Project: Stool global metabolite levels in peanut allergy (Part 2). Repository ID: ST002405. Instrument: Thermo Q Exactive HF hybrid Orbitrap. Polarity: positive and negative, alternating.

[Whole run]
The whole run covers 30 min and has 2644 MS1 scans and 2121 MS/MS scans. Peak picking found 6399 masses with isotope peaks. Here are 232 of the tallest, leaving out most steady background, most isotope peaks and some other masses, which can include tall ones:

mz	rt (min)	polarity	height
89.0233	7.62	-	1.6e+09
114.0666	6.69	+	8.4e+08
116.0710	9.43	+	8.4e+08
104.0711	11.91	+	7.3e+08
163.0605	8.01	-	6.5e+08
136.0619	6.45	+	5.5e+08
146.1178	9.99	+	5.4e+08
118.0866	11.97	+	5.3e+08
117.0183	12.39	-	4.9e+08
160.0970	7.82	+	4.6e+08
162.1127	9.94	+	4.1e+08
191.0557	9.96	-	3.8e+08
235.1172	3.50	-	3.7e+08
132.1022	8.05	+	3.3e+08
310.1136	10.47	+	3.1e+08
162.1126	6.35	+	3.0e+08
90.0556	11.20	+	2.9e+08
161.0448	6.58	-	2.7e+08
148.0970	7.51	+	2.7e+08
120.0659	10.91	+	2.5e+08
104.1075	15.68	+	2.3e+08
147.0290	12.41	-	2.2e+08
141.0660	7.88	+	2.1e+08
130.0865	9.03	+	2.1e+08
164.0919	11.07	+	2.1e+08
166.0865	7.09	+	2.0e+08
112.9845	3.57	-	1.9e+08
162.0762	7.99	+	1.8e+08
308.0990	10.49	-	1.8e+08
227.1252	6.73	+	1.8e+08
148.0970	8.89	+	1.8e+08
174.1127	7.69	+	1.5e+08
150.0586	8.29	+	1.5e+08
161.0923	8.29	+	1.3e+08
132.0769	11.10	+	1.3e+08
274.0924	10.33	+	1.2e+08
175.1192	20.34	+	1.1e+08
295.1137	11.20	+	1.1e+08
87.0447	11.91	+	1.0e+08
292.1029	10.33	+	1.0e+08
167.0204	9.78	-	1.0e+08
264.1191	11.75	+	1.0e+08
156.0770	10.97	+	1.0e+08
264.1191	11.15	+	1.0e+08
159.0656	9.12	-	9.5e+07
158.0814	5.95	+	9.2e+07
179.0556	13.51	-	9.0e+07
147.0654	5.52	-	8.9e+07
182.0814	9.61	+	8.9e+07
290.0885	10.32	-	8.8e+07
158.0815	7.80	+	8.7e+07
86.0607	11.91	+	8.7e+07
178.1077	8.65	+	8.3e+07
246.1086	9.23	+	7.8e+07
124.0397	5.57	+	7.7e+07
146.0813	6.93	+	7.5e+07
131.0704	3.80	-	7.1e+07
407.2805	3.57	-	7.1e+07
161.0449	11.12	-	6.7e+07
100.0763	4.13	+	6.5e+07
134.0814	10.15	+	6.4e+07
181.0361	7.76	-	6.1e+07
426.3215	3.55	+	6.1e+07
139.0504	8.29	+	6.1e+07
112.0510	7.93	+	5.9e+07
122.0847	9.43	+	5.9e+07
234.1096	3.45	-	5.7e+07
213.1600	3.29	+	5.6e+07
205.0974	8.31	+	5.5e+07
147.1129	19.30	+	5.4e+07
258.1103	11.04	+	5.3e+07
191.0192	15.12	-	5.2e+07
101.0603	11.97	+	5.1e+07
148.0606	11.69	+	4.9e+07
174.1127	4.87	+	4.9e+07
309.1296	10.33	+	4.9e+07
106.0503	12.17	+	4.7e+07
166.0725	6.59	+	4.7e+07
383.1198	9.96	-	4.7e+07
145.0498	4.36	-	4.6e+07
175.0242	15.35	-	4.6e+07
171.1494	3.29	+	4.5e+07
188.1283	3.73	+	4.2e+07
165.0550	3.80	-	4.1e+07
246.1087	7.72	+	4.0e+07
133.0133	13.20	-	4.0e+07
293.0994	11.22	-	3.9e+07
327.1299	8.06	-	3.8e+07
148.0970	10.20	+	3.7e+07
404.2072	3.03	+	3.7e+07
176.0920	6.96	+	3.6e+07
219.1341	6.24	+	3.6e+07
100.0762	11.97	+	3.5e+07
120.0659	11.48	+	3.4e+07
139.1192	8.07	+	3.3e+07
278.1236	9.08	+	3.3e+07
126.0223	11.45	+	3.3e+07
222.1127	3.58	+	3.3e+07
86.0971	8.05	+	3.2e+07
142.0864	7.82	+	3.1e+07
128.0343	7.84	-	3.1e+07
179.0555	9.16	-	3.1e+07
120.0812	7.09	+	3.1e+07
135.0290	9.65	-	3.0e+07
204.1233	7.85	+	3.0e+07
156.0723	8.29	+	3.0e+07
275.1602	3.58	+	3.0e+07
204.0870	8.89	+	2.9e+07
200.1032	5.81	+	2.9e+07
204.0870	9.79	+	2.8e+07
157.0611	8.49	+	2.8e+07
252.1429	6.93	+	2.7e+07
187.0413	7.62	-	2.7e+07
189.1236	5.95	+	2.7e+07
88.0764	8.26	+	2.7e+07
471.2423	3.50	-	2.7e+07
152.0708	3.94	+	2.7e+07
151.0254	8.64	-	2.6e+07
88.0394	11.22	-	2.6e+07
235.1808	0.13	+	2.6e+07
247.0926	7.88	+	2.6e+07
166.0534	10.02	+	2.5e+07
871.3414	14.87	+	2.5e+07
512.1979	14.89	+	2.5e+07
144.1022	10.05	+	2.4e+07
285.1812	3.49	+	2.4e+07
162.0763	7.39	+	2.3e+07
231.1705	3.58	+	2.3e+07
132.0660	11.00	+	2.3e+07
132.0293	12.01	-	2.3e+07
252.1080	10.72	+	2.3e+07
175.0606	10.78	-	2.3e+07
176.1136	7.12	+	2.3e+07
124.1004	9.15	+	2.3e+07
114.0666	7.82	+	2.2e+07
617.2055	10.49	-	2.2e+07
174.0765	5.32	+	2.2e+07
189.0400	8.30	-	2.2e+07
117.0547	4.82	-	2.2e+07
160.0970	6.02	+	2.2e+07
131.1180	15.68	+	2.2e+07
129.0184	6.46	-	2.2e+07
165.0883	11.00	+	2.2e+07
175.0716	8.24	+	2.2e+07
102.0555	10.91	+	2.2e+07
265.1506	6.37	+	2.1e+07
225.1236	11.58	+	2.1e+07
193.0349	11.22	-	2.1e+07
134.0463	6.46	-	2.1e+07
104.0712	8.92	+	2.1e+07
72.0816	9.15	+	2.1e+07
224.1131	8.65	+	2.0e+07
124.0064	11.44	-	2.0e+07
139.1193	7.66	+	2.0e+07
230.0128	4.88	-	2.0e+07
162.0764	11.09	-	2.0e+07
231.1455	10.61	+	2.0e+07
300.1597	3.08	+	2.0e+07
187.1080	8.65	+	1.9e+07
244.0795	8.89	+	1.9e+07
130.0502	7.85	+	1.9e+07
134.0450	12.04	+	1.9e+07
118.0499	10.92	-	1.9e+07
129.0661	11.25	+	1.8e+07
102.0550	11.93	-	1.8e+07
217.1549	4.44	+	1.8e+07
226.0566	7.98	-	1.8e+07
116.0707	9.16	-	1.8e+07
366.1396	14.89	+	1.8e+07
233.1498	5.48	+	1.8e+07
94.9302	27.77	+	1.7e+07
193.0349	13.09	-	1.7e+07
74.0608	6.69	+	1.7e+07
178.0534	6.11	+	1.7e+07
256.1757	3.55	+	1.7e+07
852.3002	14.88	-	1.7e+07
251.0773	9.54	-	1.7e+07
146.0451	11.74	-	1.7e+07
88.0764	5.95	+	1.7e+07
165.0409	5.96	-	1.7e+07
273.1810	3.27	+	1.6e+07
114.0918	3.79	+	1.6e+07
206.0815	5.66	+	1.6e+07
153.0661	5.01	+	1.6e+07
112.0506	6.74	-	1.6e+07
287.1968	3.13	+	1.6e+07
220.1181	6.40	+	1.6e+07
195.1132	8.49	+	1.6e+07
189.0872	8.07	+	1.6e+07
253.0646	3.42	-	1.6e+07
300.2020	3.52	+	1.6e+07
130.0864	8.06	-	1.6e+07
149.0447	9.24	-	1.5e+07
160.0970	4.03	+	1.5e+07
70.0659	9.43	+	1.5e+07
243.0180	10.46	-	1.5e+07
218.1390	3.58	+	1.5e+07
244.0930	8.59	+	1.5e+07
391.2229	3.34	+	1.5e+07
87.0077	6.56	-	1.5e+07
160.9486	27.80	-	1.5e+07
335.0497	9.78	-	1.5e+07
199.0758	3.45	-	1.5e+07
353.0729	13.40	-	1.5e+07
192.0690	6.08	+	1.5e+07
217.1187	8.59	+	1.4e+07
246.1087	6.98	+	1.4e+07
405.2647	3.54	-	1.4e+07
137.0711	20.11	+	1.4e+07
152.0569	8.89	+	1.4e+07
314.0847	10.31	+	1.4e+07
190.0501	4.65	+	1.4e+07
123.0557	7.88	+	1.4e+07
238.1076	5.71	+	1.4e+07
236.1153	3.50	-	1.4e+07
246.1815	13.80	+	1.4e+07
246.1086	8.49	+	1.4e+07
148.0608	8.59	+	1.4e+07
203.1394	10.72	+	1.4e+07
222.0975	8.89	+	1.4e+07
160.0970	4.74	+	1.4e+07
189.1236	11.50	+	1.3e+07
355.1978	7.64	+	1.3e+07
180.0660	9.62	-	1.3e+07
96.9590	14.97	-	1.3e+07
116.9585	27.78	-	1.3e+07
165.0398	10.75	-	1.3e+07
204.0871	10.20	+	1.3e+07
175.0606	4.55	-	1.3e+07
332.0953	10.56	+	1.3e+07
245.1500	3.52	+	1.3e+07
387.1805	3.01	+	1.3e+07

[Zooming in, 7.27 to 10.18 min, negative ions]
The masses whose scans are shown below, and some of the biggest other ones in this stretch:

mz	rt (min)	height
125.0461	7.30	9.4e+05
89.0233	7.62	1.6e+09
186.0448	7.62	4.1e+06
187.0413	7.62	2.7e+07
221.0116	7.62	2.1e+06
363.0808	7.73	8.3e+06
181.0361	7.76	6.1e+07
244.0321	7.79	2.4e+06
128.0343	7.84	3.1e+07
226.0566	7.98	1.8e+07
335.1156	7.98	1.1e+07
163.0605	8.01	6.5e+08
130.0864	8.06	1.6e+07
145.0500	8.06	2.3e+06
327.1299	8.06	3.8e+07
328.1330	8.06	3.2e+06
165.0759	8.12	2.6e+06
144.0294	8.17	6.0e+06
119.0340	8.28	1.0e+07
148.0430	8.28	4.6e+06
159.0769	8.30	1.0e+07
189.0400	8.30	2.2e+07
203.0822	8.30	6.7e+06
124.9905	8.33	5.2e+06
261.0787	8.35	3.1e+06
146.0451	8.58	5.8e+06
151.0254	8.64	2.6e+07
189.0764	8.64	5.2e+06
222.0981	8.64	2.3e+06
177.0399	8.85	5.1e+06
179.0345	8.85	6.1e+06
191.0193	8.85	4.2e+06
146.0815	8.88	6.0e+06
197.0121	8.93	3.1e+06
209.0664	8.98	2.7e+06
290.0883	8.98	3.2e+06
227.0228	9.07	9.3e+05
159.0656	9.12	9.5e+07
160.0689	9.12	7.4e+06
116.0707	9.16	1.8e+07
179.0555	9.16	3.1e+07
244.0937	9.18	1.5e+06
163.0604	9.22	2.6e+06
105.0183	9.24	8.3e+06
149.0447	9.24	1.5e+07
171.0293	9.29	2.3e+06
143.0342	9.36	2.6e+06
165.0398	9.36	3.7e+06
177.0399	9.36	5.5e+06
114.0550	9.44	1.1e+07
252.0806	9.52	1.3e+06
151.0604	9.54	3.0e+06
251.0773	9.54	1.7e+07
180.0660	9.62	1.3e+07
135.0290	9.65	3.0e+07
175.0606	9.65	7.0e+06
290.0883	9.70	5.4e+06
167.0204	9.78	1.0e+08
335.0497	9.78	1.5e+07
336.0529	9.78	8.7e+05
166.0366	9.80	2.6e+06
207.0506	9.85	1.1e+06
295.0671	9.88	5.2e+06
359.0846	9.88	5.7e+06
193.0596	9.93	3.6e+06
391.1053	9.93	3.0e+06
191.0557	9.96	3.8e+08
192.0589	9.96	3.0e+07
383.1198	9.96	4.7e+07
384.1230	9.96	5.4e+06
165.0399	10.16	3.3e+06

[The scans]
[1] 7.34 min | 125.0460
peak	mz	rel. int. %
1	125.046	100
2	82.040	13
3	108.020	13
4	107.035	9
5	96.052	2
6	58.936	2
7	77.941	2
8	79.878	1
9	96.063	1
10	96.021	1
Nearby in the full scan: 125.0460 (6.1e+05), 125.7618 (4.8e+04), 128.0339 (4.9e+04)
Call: Tentative composition C3H9O5-.

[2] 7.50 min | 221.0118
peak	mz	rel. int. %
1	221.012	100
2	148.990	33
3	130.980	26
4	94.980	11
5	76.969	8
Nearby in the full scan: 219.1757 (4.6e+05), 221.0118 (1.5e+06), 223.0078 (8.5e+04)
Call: Reads as inorganic or metal-containing ion.

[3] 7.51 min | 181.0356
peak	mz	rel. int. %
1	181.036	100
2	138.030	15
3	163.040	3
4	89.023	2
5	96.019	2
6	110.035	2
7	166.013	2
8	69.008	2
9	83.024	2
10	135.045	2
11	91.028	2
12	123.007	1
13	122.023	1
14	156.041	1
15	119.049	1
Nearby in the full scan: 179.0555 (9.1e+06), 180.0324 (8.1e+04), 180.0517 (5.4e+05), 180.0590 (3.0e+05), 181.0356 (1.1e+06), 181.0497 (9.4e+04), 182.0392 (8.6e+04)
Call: Tentative composition C6H5N4O3-. This spectrum alone may not be enough to confirm it.
Ranked candidates for C6H6N4O3 [M-H]-: 7-Methyluric acid, Cn1c(=O)[nH]c2[nH]c(=O)[nH]c(=O)c21: 0.24 | 9-Methyluric acid, Cn1c(=O)[nH]c2c(=O)[nH]c(=O)[nH]c21: 0.06 | 5-methyl-3,7-dihydropurine-2,6,8-trione, CC12NC(=O)N=C1NC(=O)NC2=O: 0.03 | 3-methyluric acid, Cn1c(=O)[nH]c(=O)c2[nH]c(=O)[nH]c21: 0.03 | something else: 0.64

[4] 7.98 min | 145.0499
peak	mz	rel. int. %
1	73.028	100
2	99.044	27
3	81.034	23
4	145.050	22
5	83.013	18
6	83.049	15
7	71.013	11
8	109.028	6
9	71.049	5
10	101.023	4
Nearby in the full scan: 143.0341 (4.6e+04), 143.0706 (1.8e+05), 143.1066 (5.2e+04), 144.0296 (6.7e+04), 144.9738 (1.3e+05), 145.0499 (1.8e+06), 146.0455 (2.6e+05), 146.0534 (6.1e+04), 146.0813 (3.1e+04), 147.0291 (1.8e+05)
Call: Tentative composition C6H9O4-. Another ion of the same compound would help confirm this.

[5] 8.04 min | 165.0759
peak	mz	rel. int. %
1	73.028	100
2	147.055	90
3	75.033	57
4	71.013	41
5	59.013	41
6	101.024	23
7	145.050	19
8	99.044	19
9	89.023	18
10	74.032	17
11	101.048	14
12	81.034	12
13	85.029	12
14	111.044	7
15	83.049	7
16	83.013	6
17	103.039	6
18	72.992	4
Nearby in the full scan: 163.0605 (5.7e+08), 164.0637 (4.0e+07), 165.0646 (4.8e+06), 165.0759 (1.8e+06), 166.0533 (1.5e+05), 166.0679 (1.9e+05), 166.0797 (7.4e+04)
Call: Ion formula C6H13O5-; adduct and structure open. A better scan would help confirm this. The spectrum may be mixed.

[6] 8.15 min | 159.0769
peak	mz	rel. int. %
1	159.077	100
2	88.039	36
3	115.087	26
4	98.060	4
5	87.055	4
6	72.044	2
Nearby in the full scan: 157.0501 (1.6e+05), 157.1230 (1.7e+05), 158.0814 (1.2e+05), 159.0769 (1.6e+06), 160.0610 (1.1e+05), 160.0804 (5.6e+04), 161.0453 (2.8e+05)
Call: Tentative composition C6H11N2O3-. A better scan would help confirm this.

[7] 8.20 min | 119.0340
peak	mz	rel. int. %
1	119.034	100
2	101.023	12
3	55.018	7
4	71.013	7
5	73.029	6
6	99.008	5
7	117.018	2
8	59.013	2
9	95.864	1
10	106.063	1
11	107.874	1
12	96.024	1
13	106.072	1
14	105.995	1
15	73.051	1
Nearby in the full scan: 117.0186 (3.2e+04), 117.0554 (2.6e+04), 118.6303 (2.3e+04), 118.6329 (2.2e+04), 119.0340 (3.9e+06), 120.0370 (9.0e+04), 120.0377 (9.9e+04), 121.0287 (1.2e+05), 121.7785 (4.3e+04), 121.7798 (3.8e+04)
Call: Mass differences fit H2O to 101.023, CH2O2 to 73.029, C2H4O2 to 59.013, CH2O2 + H2O to 55.018.

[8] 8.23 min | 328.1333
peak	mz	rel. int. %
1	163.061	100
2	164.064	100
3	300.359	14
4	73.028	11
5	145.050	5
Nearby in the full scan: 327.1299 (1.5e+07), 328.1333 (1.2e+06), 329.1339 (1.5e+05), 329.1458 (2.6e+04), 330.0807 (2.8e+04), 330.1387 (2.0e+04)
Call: Formula candidates: C14H22N3O4S-, score 0.49.

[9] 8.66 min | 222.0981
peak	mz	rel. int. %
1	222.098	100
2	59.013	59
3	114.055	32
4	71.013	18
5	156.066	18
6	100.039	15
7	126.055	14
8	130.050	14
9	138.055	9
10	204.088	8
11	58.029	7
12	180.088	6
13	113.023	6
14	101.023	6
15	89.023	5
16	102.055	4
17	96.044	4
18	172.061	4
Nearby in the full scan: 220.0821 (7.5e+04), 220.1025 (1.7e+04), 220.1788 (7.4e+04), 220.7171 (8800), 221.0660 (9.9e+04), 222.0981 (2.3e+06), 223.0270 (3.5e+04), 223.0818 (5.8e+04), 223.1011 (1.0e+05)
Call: Mass differences fit H2O to 204.088, C2H2O to 180.088.

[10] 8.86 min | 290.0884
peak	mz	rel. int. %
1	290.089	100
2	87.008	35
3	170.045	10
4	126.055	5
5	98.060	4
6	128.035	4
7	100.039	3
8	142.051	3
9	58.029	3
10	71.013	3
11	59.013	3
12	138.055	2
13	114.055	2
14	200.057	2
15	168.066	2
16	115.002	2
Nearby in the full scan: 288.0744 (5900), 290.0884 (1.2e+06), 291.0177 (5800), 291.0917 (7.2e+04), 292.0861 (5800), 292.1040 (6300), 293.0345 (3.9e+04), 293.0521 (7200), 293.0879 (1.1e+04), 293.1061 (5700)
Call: Ion formula C11H16NO8-; adduct and structure open. A better scan would help confirm this.

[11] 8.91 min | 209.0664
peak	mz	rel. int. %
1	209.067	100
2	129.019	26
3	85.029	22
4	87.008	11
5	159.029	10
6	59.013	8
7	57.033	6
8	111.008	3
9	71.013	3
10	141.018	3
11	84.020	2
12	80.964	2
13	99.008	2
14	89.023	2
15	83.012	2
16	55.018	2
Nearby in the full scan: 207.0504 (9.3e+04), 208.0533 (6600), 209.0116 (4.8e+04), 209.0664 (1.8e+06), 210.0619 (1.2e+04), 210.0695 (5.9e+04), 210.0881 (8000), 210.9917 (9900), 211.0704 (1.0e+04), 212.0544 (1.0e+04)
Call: Tentative composition C7H13O7-. Another ion of the same compound would help confirm this.

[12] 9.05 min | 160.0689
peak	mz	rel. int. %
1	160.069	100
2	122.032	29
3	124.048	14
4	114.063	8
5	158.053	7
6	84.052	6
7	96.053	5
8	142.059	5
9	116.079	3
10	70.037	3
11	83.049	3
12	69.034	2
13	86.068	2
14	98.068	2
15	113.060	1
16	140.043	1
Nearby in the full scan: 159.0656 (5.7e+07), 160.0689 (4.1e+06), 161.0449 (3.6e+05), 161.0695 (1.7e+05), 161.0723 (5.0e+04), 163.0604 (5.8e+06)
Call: Mass differences fit H2O to 142.059, 2 H2O to 124.048, CH2O2 to 114.063, CH2O2 + H2O to 96.053.

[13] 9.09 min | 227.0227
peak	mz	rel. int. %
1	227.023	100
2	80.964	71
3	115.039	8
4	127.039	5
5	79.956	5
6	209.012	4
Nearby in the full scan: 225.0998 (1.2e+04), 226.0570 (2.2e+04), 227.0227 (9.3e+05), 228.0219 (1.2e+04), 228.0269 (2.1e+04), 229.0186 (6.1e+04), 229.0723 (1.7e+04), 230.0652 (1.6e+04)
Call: Mass differences fit C6H10O4 to 80.964. Small ions: 115.039 C5H7O3-.

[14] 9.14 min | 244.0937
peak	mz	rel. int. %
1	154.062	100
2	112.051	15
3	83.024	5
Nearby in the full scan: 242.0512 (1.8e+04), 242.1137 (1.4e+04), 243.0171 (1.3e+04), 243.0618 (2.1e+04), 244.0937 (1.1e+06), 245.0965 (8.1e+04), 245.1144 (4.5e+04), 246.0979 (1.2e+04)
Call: Likely formula C9H15N3O5 ([M-H]-, ion C9H14N3O5-).
Ranked candidates for C9H15N3O5 [M-H]-: NC1=NC(=O)N(C2OC(CO)C(O)C2O)CC1: 0.17 | something else: 0.83

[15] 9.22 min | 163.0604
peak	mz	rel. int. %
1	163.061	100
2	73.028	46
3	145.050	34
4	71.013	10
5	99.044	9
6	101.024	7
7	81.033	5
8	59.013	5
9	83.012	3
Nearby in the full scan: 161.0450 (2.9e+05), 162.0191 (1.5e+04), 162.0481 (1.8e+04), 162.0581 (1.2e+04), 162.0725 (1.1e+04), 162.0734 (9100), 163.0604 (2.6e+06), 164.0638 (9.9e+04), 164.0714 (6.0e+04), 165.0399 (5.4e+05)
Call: Tentative composition C6H11O5-. May be an in-source fragment.

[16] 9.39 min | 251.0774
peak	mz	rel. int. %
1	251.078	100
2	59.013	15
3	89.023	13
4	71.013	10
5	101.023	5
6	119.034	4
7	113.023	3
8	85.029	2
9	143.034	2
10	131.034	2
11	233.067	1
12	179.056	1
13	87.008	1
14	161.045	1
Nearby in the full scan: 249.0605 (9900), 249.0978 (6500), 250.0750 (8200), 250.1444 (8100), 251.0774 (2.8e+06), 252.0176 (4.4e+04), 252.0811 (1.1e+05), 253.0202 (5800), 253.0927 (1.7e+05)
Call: Ion formula C9H15O8-; adduct and structure open. A better scan would help confirm this.

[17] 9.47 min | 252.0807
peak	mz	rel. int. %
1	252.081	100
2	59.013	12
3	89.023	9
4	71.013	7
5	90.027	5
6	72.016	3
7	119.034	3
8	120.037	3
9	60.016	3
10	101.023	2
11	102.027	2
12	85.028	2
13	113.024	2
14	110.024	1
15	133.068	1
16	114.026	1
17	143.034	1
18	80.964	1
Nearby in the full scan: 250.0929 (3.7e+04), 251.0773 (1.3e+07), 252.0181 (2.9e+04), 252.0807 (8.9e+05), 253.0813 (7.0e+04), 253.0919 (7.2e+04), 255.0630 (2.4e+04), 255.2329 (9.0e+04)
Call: Ion formula C9H15O8-; adduct and structure open. The selected precursor is its M+1 isotope peak.

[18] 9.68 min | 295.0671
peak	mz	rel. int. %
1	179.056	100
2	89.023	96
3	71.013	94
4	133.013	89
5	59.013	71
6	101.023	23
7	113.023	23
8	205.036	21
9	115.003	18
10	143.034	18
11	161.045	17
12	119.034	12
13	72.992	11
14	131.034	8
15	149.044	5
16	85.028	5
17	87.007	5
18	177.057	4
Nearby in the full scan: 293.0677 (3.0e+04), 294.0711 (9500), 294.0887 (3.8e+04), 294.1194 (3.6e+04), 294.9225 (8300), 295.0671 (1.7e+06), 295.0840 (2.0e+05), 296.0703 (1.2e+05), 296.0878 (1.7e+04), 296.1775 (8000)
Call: Tentative composition C10H15O10-. Another ion of the same compound would help confirm this.

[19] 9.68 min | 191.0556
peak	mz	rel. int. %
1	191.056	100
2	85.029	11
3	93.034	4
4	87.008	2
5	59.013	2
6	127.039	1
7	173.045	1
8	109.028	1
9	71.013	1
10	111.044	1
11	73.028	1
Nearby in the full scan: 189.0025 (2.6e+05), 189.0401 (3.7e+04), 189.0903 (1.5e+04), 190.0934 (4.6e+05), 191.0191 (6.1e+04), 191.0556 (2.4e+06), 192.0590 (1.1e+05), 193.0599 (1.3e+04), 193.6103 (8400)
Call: Ion formula C7H11O6-; adduct and structure open. A better scan would help confirm this.

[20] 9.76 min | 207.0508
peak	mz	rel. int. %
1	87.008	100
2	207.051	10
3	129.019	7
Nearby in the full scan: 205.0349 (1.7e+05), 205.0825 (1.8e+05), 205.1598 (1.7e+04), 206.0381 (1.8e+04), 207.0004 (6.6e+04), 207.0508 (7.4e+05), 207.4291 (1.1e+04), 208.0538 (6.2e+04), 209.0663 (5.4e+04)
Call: Tentative composition C7H11O7-.

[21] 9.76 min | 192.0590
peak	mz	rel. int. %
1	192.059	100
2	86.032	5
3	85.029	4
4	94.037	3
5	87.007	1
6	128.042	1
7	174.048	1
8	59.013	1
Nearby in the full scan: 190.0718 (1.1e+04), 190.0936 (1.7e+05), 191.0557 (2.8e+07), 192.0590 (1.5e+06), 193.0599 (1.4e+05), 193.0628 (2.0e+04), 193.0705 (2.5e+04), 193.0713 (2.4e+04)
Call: Mass differences fit H2O to 174.048, CH2O2 + H2O to 128.042.

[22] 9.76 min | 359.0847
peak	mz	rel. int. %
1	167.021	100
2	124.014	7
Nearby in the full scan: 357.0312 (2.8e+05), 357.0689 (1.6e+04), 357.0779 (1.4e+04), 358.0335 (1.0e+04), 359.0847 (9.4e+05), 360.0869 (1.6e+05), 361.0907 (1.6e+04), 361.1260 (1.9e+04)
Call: Tentative composition C11H19O13-. Another ion of the same compound would help confirm this.

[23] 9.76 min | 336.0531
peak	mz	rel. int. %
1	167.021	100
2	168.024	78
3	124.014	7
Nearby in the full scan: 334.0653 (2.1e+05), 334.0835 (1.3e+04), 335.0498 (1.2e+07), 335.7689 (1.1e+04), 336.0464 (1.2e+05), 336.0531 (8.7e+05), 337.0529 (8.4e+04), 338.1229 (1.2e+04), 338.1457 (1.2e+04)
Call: Tentative composition C10H7N8O6-. The selected precursor is its M+1 isotope peak.

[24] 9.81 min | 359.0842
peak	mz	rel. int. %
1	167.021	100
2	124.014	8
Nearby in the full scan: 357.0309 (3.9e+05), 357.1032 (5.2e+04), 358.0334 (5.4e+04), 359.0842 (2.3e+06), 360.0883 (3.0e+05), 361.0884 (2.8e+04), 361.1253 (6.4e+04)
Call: Tentative composition C11H19O13-. Another ion of the same compound would help confirm this.

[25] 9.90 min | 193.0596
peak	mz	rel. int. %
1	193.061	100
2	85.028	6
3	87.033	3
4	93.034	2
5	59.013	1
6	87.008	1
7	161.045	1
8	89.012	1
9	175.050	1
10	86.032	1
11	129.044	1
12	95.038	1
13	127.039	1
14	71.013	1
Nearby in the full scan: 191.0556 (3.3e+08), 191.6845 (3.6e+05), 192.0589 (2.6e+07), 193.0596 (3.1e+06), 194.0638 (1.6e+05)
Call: Mass differences fit H2O to 175.050, CH2O2 + H2O to 129.044.

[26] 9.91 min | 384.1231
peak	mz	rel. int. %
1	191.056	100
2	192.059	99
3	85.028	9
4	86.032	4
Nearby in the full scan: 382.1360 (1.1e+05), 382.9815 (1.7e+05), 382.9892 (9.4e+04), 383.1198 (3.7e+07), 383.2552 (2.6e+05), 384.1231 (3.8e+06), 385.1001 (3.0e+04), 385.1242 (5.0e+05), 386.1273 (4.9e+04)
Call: Tentative composition C14H23O12-. The selected precursor is its M+1 isotope peak.

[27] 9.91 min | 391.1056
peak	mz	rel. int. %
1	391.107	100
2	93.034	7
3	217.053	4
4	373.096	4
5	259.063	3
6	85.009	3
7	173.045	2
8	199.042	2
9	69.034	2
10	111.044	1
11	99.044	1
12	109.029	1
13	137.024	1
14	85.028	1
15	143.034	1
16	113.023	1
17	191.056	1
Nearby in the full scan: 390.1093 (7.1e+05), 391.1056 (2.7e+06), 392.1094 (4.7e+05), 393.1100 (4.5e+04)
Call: Formula candidates: C20H15N4O5-, score 0.61. The first would be C20H16N4O5 as [M-H]-. Mass differences fit H2O to 373.096, C5H8O4 to 259.063.

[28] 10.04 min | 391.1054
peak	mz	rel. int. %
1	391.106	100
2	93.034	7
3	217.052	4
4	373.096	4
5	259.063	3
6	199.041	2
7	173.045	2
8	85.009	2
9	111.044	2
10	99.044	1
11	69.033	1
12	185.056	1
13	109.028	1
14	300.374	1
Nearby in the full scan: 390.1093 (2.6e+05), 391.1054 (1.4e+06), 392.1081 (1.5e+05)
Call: Formula candidates: C20H15N4O5-, score 0.55. The first would be C20H16N4O5 as [M-H]-. Mass differences fit H2O to 373.096, C5H8O4 to 259.063.

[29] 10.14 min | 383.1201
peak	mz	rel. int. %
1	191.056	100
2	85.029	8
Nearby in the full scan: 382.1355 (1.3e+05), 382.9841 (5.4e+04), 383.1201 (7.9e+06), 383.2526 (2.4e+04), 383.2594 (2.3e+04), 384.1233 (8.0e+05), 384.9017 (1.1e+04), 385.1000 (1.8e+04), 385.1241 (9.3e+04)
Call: Ion formula C14H23O12-; adduct and structure open.

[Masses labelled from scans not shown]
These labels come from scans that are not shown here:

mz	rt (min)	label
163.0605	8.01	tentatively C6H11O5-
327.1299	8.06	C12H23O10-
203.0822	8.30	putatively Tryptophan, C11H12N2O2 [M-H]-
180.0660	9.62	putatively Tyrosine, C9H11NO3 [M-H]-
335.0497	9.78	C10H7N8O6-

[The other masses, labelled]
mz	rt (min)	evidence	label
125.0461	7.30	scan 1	tentatively C3H9O5-
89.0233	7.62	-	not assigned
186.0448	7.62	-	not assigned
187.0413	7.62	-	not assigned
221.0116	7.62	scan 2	probably an inorganic or metal-containing ion
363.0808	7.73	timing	probably [2M-H]- of the molecule that gives 181.0361 (tentatively C6H6N4O3)
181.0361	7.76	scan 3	tentatively C6H5N4O3-, which with 244.0321 and 363.0808 fits [M-H]- of C6H6N4O3
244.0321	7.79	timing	probably [M+NO3]- of the molecule that gives 181.0361 (tentatively C6H6N4O3)
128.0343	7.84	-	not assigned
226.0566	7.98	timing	probably [M+NO3]- of the molecule that gives 163.0605 (tentatively C6H12O5)
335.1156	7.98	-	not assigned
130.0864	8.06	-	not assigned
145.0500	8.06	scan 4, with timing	probably [M-H-H2O]- of the molecule that gives 163.0605 (tentatively C6H12O5)
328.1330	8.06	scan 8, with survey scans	probably an isotope peak of 327.1299
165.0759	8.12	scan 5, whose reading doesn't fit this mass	not assigned
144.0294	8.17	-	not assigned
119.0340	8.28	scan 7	not assigned
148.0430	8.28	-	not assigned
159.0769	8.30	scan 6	tentatively C6H11N2O3-
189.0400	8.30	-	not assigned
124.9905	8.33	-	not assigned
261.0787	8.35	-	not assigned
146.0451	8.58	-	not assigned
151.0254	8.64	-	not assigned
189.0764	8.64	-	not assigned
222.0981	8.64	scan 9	not assigned
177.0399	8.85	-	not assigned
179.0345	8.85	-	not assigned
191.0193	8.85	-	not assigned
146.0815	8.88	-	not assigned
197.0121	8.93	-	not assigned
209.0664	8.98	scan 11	tentatively C7H13O7-
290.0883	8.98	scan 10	probably C11H16NO8-
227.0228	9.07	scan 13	not assigned
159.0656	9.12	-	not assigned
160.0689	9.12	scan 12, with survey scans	probably an isotope peak of 159.0656
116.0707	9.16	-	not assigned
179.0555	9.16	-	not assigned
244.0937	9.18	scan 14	probably C9H15N3O5 [M-H]-
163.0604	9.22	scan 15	tentatively C6H11O5-
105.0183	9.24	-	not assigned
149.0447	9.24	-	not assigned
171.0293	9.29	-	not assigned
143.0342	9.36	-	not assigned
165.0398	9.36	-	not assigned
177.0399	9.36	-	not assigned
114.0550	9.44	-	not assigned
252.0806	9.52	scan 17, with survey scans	probably an isotope peak of 251.0773
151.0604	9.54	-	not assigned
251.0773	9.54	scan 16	probably C9H15O8-
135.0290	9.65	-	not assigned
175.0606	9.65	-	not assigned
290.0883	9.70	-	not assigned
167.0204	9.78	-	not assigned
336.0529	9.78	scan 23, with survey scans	probably an isotope peak of 335.0497
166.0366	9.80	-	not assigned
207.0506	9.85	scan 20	tentatively C7H11O7-
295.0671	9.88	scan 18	tentatively C10H15O10-
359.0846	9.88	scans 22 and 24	tentatively C11H19O13-
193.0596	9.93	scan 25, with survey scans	probably an isotope peak of 191.0557
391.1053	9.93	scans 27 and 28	not assigned
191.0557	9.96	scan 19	probably C7H11O6-
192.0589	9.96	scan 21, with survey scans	probably an isotope peak of 191.0557
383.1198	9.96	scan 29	C14H23O12-
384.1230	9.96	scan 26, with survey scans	probably an isotope peak of 383.1198
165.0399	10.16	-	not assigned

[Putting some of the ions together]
- At 7.76 min, 3 masses probably come from one molecule, C6H6N4O3: 181.0361 [M-H]-, 244.0321 [M+NO3]- and 363.0808 [2M-H]-.
- At 8.01 min, 3 masses probably come from one molecule, C6H12O5: 163.0605 [M-H]-, 226.0566 [M+NO3]- and 145.0500 [M-H-H2O]-.